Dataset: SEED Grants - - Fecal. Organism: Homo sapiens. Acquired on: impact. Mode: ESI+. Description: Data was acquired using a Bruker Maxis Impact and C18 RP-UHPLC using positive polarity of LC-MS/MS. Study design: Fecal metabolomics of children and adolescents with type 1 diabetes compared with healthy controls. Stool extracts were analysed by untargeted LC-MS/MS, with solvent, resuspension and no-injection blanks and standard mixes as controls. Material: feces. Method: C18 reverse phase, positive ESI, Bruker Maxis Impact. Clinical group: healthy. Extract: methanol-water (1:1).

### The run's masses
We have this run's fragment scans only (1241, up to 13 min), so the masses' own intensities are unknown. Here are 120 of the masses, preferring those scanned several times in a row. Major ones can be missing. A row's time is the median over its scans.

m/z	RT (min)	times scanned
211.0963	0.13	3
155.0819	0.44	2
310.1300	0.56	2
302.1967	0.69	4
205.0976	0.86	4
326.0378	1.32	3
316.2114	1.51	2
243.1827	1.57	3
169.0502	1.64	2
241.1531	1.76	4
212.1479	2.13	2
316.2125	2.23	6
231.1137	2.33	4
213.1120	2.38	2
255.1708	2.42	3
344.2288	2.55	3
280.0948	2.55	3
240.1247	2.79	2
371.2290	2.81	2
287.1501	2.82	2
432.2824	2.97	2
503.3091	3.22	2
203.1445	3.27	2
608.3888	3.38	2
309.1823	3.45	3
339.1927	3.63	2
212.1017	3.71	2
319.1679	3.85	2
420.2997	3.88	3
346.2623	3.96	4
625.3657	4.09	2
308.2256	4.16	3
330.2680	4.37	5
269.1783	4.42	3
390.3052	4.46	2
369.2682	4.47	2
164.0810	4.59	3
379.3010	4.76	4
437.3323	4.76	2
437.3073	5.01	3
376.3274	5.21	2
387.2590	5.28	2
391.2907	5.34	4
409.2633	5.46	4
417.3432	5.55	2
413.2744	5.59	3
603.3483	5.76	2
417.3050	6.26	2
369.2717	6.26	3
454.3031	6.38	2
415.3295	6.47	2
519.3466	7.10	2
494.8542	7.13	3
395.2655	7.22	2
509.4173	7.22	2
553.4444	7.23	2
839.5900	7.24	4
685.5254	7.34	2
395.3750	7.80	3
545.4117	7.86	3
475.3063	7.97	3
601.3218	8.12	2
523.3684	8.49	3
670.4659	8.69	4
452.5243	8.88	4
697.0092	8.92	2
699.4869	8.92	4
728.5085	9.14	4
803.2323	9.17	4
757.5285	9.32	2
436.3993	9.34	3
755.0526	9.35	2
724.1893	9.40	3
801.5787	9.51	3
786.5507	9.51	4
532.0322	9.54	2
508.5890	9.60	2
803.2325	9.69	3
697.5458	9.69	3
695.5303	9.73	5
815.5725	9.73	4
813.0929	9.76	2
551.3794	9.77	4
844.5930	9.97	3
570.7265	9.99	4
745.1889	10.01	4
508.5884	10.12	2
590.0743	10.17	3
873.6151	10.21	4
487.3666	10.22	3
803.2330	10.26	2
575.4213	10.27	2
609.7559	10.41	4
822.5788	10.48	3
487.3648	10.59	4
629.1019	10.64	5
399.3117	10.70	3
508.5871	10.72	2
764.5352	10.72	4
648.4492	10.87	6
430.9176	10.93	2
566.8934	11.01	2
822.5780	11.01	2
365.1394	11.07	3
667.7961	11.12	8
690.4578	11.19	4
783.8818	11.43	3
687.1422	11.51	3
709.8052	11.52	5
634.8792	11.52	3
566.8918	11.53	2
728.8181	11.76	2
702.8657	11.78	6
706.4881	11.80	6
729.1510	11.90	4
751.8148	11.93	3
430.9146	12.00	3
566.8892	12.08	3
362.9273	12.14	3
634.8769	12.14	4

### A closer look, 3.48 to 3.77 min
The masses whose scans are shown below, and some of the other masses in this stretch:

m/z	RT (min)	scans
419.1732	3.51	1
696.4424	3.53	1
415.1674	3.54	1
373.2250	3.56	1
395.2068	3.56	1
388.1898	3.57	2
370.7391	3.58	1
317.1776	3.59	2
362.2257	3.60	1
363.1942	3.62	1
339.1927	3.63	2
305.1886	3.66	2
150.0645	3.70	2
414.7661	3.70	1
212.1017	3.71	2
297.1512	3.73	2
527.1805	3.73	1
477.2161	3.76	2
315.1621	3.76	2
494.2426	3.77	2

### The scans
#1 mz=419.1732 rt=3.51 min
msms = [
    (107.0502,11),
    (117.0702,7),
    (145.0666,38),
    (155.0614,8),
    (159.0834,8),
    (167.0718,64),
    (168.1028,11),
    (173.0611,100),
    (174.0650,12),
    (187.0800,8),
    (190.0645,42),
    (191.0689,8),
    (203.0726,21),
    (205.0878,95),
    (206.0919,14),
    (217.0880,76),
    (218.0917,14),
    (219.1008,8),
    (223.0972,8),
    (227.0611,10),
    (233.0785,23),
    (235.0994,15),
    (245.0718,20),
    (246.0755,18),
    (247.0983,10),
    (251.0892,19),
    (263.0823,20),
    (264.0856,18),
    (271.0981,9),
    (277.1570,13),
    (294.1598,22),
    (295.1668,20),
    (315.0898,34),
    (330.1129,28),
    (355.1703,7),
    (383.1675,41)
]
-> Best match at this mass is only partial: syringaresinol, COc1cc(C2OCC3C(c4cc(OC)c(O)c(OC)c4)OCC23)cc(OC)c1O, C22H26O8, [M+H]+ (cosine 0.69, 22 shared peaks). No confident formula. Fragments with one fitting formula: 117.0702 C9H9+, 107.0502 C7H7O+.

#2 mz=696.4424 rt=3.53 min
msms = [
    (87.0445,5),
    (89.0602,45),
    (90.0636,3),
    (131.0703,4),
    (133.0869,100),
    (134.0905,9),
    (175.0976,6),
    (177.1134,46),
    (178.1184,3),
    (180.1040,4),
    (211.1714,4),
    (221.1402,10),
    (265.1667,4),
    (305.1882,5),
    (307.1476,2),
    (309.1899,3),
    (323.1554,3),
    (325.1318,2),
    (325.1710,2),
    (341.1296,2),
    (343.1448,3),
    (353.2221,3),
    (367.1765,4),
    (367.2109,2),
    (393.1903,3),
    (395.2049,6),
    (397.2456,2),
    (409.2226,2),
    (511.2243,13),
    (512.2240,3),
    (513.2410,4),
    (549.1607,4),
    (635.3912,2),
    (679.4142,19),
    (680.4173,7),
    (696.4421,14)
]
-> Likely HO-PEG15-OH, OCCOCCOCCOCCOCCOCCOCCOCCOCCOCCOCCOCCOCCOCCOCCO (C30H62O16, [M+NH4]+). (p = 0.73). Class: Organooxygen compounds.
Chance of each structure for C30H62O16 [M+NH4]+: 73% HO-PEG15-OH, OCCOCCOCCOCCOCCOCCOCCOCCOCCOCCOCCOCCOCCOCCOCCO | 27% other
Fragment ions: 696.4421 = precursor | 679.4142 = C30H63O16+ (loss of NH3) | 511.2243 = C18H39O16+ | 265.1667 = C12H25O6+ | 221.1402 = C10H21O5+ | 177.1134 = C8H17O4+ | 175.0976 = C8H15O4+ | 133.0869 = C6H13O3+ | 131.0703 = C6H11O3+ | 89.0602 = C4H9O2+ | 87.0445 = C4H7O2+

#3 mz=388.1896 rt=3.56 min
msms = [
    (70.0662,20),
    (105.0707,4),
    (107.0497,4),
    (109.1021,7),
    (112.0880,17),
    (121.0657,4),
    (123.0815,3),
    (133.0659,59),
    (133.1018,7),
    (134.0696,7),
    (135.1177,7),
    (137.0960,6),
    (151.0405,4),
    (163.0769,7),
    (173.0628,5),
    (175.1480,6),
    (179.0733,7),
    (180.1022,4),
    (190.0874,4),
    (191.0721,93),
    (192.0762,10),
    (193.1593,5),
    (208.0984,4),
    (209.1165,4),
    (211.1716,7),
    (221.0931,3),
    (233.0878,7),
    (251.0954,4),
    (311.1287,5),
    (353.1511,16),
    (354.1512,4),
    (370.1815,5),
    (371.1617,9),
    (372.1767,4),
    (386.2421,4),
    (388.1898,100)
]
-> Ion C20H26N3O5+, likely [M+H]+ of C20H25N3O5; structure open. (p = 0.81).
Fragment ions: 388.1898 = precursor | 371.1617 = C20H23N2O5+ (loss of NH3) | 353.1511 = C20H21N2O4+ (loss of H2O + NH3) | 311.1287 = C19H19O4+ (loss of CH7N3O) | 193.1593 = C13H21O+ | 190.0874 = C11H12NO2+ | 180.1022 = C10H14NO2+ | 175.1480 = C13H19+ | 163.0769 = C10H11O2+ | 137.0960 = C9H13O+ | 135.1177 = C10H15+ | 133.1018 = C10H13+ | 133.0659 = C9H9O+ | 121.0657 = C8H9O+ | 112.0880 = C5H10N3+ | 109.1021 = C8H13+ | 107.0497 = C7H7O+ | 105.0707 = C8H9+ | 70.0662 = C4H8N+

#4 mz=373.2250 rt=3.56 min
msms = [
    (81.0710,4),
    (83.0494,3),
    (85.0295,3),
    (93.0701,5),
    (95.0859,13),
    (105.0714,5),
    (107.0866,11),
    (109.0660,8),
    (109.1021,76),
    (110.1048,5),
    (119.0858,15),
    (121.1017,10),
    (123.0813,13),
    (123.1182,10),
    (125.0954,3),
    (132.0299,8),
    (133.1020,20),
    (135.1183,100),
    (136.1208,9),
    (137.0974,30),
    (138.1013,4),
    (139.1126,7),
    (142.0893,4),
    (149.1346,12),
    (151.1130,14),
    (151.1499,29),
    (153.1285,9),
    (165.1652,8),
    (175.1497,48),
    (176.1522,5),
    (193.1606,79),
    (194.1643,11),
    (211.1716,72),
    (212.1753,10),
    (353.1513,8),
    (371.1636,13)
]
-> The ion is C19H33O7+.

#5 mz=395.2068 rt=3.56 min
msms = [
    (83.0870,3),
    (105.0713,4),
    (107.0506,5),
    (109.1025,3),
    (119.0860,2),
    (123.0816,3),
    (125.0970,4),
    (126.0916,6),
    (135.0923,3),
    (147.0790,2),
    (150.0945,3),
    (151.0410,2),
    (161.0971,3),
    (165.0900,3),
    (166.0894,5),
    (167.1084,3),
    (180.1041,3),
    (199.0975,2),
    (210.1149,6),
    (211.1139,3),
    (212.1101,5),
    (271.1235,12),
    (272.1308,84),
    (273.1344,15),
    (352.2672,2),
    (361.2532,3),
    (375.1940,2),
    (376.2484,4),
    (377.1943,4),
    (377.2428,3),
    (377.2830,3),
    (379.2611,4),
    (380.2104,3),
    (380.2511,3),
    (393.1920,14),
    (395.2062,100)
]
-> The ion is C19H32NaO7+. Another ion of the same compound would help confirm this.

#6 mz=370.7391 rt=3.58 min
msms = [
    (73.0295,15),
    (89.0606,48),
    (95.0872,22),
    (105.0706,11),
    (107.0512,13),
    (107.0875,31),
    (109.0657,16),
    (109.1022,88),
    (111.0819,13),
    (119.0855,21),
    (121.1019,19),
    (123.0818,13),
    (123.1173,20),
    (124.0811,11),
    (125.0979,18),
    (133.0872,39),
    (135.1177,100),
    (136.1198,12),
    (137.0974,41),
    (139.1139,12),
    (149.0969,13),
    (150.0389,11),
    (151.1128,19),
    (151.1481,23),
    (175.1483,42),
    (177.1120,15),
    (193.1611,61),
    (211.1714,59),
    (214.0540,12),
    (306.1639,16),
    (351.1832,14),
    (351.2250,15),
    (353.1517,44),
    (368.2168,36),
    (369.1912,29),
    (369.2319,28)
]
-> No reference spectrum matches. No confident formula. Fragments with one fitting formula: 151.1481 C11H19+, 151.1128 C10H15O+, 149.0969 C10H13O+, 137.0974 C9H13O+, 135.1177 C10H15+, 133.0872 C6H13O3+, 123.1173 C9H15+, 123.0818 C8H11O+, 121.1019 C9H13+, 119.0855 C9H11+, 109.1022 C8H13+, 109.0657 C7H9O+, 105.0706 C8H9+, 89.0606 C4H9O2+, 73.0295 C3H5O2+. Commonly read as 133.0872 (polyethylene glycol unit), 89.0606 (polyethylene glycol unit), though other structures fit.

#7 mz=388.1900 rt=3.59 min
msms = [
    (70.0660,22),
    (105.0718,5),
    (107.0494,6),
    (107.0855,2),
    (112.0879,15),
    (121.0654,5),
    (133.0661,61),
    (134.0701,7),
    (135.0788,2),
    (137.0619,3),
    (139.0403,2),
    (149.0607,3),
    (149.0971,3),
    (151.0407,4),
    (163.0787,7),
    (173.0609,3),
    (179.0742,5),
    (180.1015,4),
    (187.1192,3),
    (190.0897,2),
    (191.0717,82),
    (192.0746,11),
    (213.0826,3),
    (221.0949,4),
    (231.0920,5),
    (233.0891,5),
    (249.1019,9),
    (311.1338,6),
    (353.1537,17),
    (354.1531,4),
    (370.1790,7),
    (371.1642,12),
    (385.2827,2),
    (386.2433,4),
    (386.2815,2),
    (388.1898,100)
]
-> Ion C20H26N3O5+, likely [M+H]+ of C20H25N3O5; structure open. (p = 0.82).
Fragment ions: 388.1898 = precursor | 370.1790 = C20H24N3O4+ (loss of H2O) | 249.1019 = C13H15NO4+• | 191.0717 = C11H11O3+ | 180.1015 = C10H14NO2+ | 173.0609 = C11H9O2+ | 133.0661 = C9H9O+ | 121.0654 = C8H9O+ | 112.0879 = C5H10N3+ | 107.0494 = C7H7O+ | 70.0660 = C4H8N+

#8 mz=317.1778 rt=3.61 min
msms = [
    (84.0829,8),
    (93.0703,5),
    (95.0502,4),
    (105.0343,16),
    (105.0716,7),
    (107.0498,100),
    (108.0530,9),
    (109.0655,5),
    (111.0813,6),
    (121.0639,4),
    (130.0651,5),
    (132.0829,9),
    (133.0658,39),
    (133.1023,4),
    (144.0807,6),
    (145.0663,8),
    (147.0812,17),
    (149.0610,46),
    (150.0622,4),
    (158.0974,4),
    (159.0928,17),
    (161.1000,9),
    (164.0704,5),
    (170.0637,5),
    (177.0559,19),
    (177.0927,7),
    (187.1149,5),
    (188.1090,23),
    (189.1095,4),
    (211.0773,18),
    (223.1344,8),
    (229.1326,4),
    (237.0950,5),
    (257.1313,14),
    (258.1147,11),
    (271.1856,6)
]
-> Ion formula probably C19H25O4+. Another ion of the same compound would help confirm this. (p = 0.53).
Fragment ions: 223.1344 = C13H19O3+ (loss of C6H6O) | 177.0559 = C10H9O3+ | 149.0610 = C9H9O2+ | 147.0812 = C10H11O+ | 133.0658 = C9H9O+ | 111.0813 = C7H11O+ | 109.0655 = C7H9O+ | 107.0498 = C7H7O+ | 105.0343 = C7H5O+ | 95.0502 = C6H7O+ | 93.0703 = C7H9+

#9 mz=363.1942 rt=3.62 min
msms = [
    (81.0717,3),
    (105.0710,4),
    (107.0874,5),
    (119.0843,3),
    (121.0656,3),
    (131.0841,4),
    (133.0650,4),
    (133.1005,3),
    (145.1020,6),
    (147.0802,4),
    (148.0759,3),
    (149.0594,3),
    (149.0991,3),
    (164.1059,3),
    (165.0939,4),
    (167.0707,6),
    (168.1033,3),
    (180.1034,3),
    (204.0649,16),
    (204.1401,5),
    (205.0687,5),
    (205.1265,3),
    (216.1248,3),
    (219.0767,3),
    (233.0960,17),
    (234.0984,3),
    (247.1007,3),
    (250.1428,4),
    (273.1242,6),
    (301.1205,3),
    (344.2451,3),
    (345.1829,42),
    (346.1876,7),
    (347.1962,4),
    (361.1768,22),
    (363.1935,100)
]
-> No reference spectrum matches. Formula candidates: C19H27N2O5+ 0.26. Losses from the precursor: H2O to 345.1829. Fragments with one fitting formula: 168.1033 C9H14NO2+, 145.1020 C11H13+, 121.0656 C8H9O+, 105.0710 C8H9+.

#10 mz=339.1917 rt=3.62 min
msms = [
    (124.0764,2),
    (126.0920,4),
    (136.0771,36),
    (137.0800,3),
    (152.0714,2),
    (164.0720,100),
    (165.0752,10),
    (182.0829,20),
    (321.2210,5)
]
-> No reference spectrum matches. Formula candidates: C17H27N2O5+ 0.37. Fragments with one fitting formula: 136.0771 C8H10NO+. Commonly read as 136.0771 (tyrosine immonium), though other structures fit.

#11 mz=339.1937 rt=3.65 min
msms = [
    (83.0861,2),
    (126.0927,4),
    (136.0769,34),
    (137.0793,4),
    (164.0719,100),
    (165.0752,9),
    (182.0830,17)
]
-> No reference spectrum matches. Formula candidates: C17H27N2O5+ 0.13. Fragments with one fitting formula: 136.0769 C8H10NO+. Commonly read as 136.0769 (tyrosine immonium), though other structures fit.

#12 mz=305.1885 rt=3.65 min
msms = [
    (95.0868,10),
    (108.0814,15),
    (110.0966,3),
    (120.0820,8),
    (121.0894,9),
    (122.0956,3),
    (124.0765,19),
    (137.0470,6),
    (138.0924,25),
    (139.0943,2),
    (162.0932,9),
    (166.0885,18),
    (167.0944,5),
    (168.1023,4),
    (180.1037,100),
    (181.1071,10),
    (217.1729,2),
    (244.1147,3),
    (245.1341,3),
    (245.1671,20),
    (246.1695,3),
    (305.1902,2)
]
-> The ion is C17H25N2O3+.

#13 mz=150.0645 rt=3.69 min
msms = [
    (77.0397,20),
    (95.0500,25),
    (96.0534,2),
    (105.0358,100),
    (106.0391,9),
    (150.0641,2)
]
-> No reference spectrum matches. No confident formula.

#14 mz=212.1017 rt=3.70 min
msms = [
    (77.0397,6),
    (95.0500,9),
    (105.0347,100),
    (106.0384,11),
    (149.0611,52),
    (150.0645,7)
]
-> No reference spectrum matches. No confident formula.

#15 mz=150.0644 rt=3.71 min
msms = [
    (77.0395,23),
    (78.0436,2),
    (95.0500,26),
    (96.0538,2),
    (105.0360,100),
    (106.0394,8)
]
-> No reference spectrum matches. No confident formula.

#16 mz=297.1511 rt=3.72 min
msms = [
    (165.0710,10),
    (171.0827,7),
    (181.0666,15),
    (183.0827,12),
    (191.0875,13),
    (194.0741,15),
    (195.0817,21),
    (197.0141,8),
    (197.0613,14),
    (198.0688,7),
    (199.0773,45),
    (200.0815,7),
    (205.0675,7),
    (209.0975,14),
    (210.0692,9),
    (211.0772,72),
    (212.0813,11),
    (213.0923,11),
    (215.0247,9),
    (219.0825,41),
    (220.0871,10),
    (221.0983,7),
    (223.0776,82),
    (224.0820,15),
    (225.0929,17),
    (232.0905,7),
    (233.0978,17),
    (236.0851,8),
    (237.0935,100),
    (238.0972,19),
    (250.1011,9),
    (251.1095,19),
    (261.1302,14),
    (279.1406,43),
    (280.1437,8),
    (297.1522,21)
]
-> Likely metal adduct ion. (p = 0.77)

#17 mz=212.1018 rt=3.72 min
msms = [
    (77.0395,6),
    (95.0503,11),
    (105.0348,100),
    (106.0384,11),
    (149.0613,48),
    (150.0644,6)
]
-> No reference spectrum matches. No confident formula.

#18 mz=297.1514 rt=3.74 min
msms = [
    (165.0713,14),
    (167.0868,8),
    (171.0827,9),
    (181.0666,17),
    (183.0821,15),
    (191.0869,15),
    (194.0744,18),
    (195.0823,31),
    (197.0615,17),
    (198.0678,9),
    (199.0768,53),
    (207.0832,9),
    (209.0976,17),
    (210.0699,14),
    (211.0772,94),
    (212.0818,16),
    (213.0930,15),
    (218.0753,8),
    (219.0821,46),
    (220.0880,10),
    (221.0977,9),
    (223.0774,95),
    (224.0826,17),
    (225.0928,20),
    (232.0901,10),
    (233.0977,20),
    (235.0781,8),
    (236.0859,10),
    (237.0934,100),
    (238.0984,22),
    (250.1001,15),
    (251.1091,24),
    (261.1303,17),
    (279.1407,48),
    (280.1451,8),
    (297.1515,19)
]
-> Likely metal adduct ion. (p = 0.77)

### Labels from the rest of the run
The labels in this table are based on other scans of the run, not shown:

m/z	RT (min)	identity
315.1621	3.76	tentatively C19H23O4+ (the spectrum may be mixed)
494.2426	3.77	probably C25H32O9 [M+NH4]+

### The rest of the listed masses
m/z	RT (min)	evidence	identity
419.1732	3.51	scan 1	unlabelled
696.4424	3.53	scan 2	likely HO-PEG15-OH, C30H62O16 [M+NH4]+, usually a lab contaminant
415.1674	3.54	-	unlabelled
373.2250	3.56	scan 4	probably C19H33O7+
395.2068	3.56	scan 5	probably C19H32NaO7+
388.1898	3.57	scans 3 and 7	probably C20H25N3O5 [M+H]+
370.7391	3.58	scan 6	unlabelled
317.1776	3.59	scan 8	tentatively C19H25O4+
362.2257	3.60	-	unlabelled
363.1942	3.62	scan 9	unlabelled
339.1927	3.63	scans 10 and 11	unlabelled
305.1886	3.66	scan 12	probably C17H25N2O3+
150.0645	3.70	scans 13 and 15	unlabelled
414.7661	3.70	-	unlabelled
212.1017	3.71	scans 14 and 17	unlabelled
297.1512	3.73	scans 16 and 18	probably a metal adduct ion
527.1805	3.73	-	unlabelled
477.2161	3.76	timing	probably [M+H]+ of the molecule that gives 494.2426 (C25H32O9)

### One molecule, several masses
- At 3.77 min, 2 masses probably come from one molecule, C25H32O9: 494.2426 [M+NH4]+ and 477.2161 [M+H]+.